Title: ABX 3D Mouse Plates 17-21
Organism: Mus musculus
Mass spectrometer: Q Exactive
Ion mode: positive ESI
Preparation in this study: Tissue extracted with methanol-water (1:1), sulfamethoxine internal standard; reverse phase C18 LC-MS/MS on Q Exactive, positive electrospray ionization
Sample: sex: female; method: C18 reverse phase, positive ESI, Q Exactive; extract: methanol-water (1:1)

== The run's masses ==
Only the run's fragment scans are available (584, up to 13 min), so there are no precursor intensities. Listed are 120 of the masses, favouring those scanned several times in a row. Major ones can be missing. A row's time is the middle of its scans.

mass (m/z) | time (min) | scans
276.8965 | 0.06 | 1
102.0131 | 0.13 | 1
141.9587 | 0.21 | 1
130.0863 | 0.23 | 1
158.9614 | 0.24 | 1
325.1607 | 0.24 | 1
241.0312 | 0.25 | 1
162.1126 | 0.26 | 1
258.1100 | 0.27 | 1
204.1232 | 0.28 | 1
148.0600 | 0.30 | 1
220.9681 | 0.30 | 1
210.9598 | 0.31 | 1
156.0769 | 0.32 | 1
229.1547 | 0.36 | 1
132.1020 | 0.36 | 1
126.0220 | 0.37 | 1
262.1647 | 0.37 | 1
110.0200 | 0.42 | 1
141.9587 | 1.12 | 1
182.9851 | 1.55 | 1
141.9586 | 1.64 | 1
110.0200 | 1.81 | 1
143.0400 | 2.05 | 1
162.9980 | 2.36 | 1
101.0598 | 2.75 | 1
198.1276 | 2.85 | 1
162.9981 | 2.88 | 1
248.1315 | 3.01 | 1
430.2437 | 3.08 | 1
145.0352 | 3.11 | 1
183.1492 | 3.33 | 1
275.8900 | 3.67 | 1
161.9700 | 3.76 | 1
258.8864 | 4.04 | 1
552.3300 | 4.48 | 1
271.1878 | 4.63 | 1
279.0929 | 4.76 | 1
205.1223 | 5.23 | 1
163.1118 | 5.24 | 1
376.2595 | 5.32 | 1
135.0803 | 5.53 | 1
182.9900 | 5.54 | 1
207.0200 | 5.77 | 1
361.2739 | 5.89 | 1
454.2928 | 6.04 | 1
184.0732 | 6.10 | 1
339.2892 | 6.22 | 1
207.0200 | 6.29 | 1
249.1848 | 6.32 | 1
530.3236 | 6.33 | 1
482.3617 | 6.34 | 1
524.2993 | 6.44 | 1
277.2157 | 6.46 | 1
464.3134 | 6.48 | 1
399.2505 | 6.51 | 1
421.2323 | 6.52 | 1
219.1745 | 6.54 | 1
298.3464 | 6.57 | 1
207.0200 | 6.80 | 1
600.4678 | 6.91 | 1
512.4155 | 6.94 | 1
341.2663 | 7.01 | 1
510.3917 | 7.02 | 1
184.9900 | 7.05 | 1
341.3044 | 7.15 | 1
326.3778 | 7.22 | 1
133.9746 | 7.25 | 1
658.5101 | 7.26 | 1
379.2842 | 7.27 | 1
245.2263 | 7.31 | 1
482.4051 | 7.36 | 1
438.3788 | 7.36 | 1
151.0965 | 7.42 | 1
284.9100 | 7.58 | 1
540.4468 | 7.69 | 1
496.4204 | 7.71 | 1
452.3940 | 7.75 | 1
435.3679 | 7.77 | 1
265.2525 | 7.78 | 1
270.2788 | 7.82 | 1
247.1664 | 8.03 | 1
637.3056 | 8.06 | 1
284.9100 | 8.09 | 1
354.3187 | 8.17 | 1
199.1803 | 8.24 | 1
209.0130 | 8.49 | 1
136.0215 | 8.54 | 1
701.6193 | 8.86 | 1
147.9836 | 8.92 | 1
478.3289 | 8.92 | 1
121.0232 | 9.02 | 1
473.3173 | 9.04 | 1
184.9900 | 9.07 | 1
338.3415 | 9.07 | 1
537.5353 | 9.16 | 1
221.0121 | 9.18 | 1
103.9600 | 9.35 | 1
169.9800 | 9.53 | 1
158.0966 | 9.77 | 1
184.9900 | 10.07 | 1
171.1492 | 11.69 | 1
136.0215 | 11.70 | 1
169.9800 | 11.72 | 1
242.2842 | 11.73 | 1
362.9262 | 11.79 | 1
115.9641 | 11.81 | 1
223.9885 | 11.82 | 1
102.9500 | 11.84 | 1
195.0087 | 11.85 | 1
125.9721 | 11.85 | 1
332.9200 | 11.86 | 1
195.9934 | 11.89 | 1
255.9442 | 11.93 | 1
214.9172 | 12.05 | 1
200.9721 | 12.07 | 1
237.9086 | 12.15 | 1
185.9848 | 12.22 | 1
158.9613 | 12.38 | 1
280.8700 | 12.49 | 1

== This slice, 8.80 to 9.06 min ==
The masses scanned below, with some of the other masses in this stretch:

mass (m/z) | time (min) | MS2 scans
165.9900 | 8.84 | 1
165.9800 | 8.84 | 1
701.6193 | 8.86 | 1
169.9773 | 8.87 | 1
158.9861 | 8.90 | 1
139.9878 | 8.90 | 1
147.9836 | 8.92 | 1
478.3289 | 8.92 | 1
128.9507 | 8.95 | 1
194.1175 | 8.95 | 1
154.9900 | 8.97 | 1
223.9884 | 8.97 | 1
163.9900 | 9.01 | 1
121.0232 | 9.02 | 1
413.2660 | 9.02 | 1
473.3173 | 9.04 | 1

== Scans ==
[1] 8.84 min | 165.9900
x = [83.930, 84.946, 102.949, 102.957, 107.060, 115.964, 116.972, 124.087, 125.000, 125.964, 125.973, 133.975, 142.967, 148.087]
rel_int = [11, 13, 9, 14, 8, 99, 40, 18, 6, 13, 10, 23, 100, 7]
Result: Likely inorganic or metal-containing ion. Estimated probability 0.80.

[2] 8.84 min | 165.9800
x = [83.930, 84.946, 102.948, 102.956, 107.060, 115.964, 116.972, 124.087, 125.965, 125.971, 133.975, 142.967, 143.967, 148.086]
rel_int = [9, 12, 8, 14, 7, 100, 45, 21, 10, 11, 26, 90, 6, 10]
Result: Likely inorganic or metal-containing ion. Estimated probability 0.80.

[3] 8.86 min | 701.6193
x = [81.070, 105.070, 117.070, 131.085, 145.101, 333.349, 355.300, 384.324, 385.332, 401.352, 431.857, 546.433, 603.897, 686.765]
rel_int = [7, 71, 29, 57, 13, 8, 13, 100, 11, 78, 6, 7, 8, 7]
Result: Tentatively CCCCCCC(O)CCCCCCCCCCC(=O)NCc1cccc(CNC(=O)CCCCCCCCCCC(O)CCCCCC)c1 or a related isomer (C44H80N2O4, [M+H]+). Estimated probability 0.51.
Peak formulas, by exact mass:
81.070 C6H9+
105.070 C8H9+
117.070 C9H9+
131.085 C10H11+
145.101 C11H13+
355.300 C25H39O+
385.332 C23H45O4+
401.352 C26H45N2O+

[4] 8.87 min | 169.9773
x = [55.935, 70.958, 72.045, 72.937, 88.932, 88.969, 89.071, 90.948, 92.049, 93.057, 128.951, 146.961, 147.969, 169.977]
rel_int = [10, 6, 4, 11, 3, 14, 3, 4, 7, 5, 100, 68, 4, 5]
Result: Likely inorganic or metal-containing ion. Estimated probability 0.80.

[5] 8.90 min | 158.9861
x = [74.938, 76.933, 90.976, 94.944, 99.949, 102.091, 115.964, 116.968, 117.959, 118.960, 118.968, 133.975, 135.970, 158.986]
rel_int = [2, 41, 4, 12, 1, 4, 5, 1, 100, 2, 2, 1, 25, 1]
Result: Likely inorganic or metal-containing ion. Estimated probability 0.80.

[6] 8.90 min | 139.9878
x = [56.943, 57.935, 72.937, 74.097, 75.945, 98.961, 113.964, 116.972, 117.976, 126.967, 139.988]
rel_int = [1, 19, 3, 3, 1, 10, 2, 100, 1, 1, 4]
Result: Reads as nickel adduct ion (NiC4H6N2+). Estimated probability 0.60.

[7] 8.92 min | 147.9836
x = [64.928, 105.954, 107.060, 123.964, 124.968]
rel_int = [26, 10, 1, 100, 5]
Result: Likely inorganic or metal-containing ion. Estimated probability 0.80.

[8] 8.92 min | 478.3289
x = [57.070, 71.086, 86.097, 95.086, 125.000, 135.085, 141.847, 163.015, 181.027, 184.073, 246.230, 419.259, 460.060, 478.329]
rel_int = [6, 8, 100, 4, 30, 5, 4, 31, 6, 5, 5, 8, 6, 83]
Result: Tentatively the lipid LPC 16:0 (C24H50NO7P, [M+H-H2O]+). Estimated probability 0.68.
Peak formulas, by exact mass:
57.070 C4H9+
71.086 C5H11+
86.097 C5H12N+
95.086 C7H11+
125.000 C2H6O4P+
163.015 C5H8O4P+
181.027 C5H10O5P+
184.073 C5H15NO4P+
478.329 C24H49NO6P+ (precursor)

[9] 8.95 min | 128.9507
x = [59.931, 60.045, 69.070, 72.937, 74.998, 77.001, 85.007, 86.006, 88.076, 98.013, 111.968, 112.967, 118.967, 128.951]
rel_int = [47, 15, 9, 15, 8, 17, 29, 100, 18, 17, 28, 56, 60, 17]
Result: Likely inorganic or metal-containing ion. This scan alone may not settle the call. Estimated probability 0.78.

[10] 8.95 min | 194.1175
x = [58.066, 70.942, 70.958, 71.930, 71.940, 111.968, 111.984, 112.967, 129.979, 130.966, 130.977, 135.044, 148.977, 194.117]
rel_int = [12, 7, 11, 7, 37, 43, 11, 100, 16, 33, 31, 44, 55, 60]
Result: Tentative composition C11H16NO2+. Much of the strong signal is not assigned to this ion.

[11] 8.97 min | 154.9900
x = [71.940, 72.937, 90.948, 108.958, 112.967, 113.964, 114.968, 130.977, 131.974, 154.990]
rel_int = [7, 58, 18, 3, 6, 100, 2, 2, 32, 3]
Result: Likely inorganic or metal-containing ion. Estimated probability 0.80.

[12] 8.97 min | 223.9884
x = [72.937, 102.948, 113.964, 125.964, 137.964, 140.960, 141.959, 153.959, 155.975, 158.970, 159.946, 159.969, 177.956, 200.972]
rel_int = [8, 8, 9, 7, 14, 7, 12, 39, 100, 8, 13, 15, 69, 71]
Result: Likely inorganic or metal-containing ion. Estimated probability 0.80.

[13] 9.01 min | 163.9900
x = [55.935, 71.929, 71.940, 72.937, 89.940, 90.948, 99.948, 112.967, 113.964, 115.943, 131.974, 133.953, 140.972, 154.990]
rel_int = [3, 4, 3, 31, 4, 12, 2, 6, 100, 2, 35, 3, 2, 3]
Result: Likely inorganic or metal-containing ion. Estimated probability 0.80.

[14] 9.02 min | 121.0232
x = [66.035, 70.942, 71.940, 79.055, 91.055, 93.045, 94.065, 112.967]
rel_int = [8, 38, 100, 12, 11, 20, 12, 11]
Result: No confident formula. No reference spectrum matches.

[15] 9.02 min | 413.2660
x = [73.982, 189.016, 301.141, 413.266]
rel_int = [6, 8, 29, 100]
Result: C24H38NaO4+; most likely C24H38O4 as [M+Na]+. No structure assigned. Estimated probability 0.80. Class: Benzene and substituted derivatives.
Peak formulas, by exact mass:
189.016 C8H6NaO4+
301.141 C16H22NaO4+
413.266 C24H38NaO4+ (precursor)

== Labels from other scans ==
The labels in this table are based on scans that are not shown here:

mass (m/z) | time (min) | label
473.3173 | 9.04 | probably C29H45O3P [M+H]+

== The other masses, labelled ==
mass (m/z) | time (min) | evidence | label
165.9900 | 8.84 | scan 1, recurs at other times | probably an inorganic or metal-containing ion (perhaps background, or a peak's tail)
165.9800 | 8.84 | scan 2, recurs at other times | probably an inorganic or metal-containing ion (perhaps background, or a peak's tail)
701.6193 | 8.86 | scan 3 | tentatively CCCCCCC(O)CCCCCCCCCCC(=O)NCc1cccc(CNC(=O)CCCCCCCCCCC(O)CCCCCC)c1 or an isomer, C44H80N2O4 [M+H]+, usually a lab contaminant
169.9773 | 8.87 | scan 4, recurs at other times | probably an inorganic or metal-containing ion (perhaps background, or a peak's tail)
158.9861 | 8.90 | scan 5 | probably an inorganic or metal-containing ion
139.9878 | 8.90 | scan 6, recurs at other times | probably a nickel adduct ion (perhaps background, or a peak's tail)
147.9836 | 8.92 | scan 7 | probably an inorganic or metal-containing ion
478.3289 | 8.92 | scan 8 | tentatively LPC 16:0, C24H50NO7P [M+H-H2O]+
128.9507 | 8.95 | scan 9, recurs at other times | probably an inorganic or metal-containing ion (perhaps background, or a peak's tail)
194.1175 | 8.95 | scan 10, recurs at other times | tentatively C11H16NO2+ (the spectrum may be mixed) (perhaps background, or a peak's tail)
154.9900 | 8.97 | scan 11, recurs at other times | probably an inorganic or metal-containing ion (perhaps background, or a peak's tail)
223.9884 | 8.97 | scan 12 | probably an inorganic or metal-containing ion
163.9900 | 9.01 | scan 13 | probably an inorganic or metal-containing ion
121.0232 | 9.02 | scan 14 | not assigned
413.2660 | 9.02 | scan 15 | probably C24H38O4 [M+Na]+